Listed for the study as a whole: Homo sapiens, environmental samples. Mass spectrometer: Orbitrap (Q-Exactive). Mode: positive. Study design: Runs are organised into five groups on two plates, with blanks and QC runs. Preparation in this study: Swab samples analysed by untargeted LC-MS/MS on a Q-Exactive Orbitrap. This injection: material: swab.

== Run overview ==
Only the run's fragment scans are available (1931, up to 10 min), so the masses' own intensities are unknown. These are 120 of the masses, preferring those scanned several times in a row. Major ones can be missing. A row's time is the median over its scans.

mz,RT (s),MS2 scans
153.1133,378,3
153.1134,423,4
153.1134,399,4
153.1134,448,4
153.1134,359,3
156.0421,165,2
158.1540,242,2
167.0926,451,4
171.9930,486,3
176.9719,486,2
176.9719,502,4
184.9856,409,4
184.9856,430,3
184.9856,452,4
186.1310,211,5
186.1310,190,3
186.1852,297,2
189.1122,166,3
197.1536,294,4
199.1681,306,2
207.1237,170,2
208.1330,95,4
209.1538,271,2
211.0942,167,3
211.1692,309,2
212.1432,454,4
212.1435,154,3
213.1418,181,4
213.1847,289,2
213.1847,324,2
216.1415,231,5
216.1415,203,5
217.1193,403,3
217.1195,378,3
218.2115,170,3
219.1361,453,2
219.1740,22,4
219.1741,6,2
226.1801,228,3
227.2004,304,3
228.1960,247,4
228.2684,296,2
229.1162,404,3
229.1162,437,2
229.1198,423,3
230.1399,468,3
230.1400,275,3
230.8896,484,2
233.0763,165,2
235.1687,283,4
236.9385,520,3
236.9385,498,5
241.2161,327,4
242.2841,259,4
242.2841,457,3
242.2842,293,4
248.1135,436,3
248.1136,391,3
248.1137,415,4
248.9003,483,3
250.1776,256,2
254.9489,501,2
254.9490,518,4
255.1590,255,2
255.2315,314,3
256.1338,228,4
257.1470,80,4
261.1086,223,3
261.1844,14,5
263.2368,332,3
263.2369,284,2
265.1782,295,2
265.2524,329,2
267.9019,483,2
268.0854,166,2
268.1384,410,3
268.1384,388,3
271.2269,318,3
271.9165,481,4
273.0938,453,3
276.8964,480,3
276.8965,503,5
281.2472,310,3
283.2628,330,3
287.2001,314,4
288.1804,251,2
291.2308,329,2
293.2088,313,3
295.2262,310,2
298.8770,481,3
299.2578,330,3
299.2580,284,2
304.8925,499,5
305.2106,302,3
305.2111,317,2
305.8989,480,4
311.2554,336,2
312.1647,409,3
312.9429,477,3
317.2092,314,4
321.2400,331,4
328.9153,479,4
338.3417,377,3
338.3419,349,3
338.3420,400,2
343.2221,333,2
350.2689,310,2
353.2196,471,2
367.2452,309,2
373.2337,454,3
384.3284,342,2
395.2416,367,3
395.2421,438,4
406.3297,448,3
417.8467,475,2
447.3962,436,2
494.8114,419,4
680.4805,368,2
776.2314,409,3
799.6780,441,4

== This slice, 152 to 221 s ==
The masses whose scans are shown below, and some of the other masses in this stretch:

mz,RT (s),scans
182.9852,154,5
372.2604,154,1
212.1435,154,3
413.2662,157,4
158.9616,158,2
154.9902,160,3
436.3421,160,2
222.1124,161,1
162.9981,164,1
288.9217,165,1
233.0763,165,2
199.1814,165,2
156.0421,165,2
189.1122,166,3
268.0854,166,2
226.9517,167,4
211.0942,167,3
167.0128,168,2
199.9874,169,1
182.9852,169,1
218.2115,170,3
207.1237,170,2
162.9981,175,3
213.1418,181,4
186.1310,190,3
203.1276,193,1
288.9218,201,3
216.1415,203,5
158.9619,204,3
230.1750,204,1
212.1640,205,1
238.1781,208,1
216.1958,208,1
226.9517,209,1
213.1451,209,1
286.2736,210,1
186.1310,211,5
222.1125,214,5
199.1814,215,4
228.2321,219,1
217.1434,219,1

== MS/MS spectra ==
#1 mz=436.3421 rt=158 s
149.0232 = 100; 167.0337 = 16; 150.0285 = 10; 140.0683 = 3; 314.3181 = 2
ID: Ion C26H46NO4+, likely [M+NH4]+ of C26H42O4; structure open. Likely class: Benzene and substituted derivatives.
Structure candidates for C26H42O4 [M+NH4]+, most likely first:
  Dinonyl phthalate, CCCCCCCCCOC(=O)c1ccccc1C(=O)OCCCCCCCCC, p=0.10
  dinonan-2-yl benzene-1,3-dicarboxylate, CCCCCCCC(C)OC(=O)c1cccc(C(=O)OC(C)CCCCCCC)c1, p=0.03
  Di(2,6-dimethyl-4-heptyl) phthalate, CC(C)CC(CC(C)C)OC(=O)c1ccccc1C(=O)OC(CC(C)C)CC(C)C, p=0.03
  something else, p=0.84
Fragment ions:
  167.0337 = C8H7O4+
  149.0232 = C8H5O3+

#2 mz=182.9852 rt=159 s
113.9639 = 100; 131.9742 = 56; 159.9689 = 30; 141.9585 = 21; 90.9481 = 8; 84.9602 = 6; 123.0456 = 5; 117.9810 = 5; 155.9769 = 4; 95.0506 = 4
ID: Reads as inorganic or metal-containing ion.

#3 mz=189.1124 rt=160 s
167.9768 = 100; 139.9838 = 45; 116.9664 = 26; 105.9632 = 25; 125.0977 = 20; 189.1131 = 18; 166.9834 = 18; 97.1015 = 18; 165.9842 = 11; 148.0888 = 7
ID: Tentative composition C9H17O4+. Much of the strong signal is not assigned to this ion.

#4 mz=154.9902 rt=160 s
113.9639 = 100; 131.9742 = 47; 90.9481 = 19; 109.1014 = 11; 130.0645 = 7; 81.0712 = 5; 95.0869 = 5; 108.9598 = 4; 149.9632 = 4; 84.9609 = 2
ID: Reads as iron adduct ion (FeC4H7N2O+).

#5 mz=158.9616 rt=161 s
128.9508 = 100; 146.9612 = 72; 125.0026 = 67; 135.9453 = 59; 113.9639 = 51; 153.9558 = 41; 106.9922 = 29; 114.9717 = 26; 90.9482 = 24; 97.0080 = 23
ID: Reads as salt cluster ion.

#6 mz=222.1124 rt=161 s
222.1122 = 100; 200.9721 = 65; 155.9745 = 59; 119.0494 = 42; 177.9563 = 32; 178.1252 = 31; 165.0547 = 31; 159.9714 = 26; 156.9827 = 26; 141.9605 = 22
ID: The ion is C12H16NO3+. Much of the strong signal is not assigned to this ion.

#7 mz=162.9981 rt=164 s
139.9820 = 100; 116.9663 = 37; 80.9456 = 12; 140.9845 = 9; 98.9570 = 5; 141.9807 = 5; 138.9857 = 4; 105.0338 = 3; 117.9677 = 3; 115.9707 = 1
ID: Reads as inorganic or metal-containing ion.

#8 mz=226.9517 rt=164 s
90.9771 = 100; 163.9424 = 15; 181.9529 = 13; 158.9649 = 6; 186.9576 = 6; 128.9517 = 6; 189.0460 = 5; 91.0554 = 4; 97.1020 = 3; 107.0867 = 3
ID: Reads as salt cluster ion.

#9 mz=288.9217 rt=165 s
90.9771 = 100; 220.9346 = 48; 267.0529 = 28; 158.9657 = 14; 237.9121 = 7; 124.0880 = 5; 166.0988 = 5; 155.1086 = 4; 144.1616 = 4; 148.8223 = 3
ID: Reads as inorganic or metal-containing ion.

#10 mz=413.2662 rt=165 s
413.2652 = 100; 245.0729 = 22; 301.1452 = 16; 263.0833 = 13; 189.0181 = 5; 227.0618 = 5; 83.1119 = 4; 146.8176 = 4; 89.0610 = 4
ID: The ion is C24H38NaO4+. This scan alone may not settle the call.

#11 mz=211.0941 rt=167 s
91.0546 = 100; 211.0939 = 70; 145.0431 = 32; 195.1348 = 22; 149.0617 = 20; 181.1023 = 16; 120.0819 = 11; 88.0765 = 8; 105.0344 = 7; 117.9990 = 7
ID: No annotation.

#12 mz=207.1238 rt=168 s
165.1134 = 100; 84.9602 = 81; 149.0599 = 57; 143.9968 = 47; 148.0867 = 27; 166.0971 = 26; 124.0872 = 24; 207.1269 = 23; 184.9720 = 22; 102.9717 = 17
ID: Tentative composition C10H15N4O+. The call may need more than this one scan.

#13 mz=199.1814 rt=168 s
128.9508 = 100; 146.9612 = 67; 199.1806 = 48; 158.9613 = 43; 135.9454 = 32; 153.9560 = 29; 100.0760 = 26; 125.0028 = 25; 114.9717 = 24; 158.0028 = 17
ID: Tentative composition C11H23N2O+. The call may need more than this one scan. Much of the strong signal is not assigned to this ion.

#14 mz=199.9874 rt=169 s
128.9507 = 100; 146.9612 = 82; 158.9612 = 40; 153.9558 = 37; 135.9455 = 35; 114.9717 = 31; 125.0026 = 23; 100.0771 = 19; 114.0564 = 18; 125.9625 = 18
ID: Reads as inorganic or metal-containing ion.

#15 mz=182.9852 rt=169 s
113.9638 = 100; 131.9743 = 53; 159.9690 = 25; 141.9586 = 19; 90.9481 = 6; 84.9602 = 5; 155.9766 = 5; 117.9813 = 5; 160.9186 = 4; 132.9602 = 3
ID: Reads as inorganic or metal-containing ion.

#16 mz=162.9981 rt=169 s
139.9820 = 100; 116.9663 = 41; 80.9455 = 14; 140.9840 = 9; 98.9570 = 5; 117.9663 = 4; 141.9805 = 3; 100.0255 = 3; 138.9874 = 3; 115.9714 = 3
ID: Reads as inorganic or metal-containing ion.

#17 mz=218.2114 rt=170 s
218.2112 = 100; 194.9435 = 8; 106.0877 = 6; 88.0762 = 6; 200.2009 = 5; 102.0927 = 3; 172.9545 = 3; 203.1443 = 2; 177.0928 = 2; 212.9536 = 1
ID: The ion is C12H28NO2+.

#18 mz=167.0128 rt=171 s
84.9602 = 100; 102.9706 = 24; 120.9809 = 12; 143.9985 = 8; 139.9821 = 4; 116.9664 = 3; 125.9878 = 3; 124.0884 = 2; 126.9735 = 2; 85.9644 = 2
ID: Reads as inorganic or metal-containing ion.

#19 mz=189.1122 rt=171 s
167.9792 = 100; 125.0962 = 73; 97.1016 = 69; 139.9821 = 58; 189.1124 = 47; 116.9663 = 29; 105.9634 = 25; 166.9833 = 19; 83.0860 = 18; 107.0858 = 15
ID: Tentative composition C9H17O4+. Much of the strong signal is not assigned to this ion.

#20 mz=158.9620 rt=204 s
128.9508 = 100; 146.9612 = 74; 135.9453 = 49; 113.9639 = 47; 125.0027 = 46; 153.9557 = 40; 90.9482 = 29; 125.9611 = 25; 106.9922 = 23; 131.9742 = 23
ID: Reads as salt cluster ion.

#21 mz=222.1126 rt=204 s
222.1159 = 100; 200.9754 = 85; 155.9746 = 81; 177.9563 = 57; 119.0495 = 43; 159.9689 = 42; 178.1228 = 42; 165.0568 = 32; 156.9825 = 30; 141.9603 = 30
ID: Precursor loses CO2 to 178.1228.

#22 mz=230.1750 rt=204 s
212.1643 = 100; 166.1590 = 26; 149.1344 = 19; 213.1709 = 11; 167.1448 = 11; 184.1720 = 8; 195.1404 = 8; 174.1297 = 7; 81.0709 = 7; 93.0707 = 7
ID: The ion is C12H24NO3+. This scan alone may not settle the call.
Fragment ions:
  212.1643 = C12H22NO2+ loss of H2O
  166.1590 = C11H20N+ loss of CH2O2 + H2O
  93.0707 = C7H9+
  81.0709 = C6H9+

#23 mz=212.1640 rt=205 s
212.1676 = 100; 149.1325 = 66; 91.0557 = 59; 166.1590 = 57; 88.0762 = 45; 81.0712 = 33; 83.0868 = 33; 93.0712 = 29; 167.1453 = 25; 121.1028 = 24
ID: Precursor loses CH2O2 to 166.1590. Low-mass fragments fit 166.1590 C11H20N+, 149.1325 C11H17+, 88.0762 C4H10NO+.

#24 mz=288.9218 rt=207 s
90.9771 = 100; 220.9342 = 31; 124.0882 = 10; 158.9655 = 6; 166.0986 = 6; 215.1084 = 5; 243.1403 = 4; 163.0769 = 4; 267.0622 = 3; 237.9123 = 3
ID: Reads as inorganic or metal-containing ion.

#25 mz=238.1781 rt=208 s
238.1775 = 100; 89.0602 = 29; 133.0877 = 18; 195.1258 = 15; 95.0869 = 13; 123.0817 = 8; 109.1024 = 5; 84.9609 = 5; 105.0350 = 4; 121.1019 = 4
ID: The ion is C12H25NNaO2+. This ion alone may not settle the call.

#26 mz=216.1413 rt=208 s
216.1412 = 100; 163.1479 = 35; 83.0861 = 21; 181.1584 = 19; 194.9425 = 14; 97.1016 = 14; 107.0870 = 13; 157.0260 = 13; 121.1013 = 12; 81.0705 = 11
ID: Low-mass fragments fit 97.1016 C7H13+, 83.0861 C6H11+, 81.0705 C6H9+.

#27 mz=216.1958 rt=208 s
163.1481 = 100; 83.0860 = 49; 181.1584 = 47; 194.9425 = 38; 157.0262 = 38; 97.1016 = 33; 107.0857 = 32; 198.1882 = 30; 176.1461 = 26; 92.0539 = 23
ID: Ion C12H26NO2+, likely [M+NH4]+ of C12H22O2; structure open. This scan alone may not settle the call.
Fragment ions:
  181.1584 = C12H21O+ loss of H2O + NH3
  163.1481 = C12H19+ loss of 2 H2O + NH3
  107.0857 = C8H11+
  97.1016 = C7H13+
  83.0860 = C6H11+

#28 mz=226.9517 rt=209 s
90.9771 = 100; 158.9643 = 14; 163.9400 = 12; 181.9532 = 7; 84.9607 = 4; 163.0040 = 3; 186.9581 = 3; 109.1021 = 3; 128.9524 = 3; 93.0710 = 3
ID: Reads as salt cluster ion.

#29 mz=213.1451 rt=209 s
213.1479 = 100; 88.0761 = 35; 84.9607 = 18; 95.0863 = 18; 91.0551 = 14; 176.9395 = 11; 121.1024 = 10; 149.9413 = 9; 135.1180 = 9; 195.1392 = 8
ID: Not annotated.

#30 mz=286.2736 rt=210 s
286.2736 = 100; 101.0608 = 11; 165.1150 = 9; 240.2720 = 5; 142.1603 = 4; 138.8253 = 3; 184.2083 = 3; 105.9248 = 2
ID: Tentative composition C17H36NO2+. This scan alone may not settle the call.

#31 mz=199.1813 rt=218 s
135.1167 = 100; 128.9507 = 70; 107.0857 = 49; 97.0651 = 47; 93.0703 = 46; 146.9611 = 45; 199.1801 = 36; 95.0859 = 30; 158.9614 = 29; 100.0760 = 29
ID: Tentative composition C11H23N2O+. The call may need more than this one scan.
Fragment ions:
  199.1801 = C11H23N2O+ (precursor)
  135.1167 = C10H15+
  107.0857 = C8H11+
  100.0760 = C5H10NO+ loss of C6H13N
  97.0651 = C6H9O+
  95.0859 = C7H11+
  93.0703 = C7H9+

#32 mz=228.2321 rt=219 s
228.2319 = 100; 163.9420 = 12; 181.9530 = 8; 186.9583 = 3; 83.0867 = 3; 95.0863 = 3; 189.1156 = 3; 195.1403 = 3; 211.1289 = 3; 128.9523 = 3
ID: The ion is C14H30NO+. This scan alone may not settle the call.

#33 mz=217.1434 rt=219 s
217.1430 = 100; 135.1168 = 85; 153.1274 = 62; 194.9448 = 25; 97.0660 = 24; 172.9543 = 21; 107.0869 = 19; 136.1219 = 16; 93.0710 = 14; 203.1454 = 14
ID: Likely Undecanedioic acid, O=C(O)CCCCCCCCCC(=O)O (C11H20O4, [M+H]+). Likely class: Fatty Acyls.
Structure candidates for C11H20O4 [M+H]+, most likely first:
  Undecanedioic acid, O=C(O)CCCCCCCCCC(=O)O, p=0.86
  something else, p=0.14
Fragment ions:
  217.1430 = C11H21O4+ (precursor)
  153.1274 = C10H17O+ loss of CH2O2 + H2O
  135.1168 = C10H15+
  97.0660 = C6H9O+
  93.0710 = C7H9+

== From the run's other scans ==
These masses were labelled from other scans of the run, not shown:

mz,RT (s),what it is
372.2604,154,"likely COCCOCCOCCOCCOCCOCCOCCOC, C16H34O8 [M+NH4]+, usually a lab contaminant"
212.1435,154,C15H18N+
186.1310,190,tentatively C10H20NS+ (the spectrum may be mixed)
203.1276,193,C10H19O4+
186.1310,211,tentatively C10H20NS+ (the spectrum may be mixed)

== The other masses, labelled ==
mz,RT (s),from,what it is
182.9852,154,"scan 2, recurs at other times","probably an inorganic or metal-containing ion (perhaps background, or a peak's tail)"
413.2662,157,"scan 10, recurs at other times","probably C24H38NaO4+ (perhaps background, or a peak's tail)"
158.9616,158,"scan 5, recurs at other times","probably a salt cluster ion (perhaps background, or a peak's tail)"
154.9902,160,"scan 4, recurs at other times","probably an iron adduct ion (perhaps background, or a peak's tail)"
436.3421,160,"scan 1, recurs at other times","probably C26H42O4 [M+NH4]+ (perhaps background, or a peak's tail)"
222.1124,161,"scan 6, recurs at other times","probably C12H16NO3+ (the spectrum may be mixed) (perhaps background, or a peak's tail)"
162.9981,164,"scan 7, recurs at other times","probably an inorganic or metal-containing ion (perhaps background, or a peak's tail)"
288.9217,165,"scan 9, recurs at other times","probably an inorganic or metal-containing ion (perhaps background, or a peak's tail)"
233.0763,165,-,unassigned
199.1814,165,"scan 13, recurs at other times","tentatively C11H23N2O+ (the spectrum may be mixed) (perhaps background, or a peak's tail)"
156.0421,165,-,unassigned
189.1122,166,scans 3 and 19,tentatively C9H17O4+ (the spectrum may be mixed)
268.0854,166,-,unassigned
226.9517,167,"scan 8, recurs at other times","probably a salt cluster ion (perhaps background, or a peak's tail)"
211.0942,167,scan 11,unassigned
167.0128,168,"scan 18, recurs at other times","probably an inorganic or metal-containing ion (perhaps background, or a peak's tail)"
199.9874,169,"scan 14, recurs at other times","probably an inorganic or metal-containing ion (perhaps background, or a peak's tail)"
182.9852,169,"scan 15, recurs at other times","probably an inorganic or metal-containing ion (perhaps background, or a peak's tail)"
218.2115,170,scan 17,probably C12H28NO2+
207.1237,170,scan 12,tentatively C10H15N4O+
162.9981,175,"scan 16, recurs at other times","probably an inorganic or metal-containing ion (perhaps background, or a peak's tail)"
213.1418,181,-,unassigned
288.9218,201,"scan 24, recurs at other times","probably an inorganic or metal-containing ion (perhaps background, or a peak's tail)"
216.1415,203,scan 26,unassigned
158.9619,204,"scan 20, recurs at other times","probably a salt cluster ion (perhaps background, or a peak's tail)"
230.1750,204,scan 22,probably C12H24NO3+
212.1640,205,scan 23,unassigned
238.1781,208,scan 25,probably C12H25NNaO2+
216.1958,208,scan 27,probably C12H22O2 [M+NH4]+
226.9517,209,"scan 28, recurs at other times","probably a salt cluster ion (perhaps background, or a peak's tail)"
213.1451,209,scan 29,unassigned
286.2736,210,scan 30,tentatively C17H36NO2+
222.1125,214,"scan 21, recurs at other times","unassigned (perhaps background, or a peak's tail)"
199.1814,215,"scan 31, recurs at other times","tentatively C11H23N2O+ (perhaps background, or a peak's tail)"
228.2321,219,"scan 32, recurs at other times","probably C14H30NO+ (perhaps background, or a peak's tail)"
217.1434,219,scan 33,"likely Undecanedioic acid, C11H20O4 [M+H]+"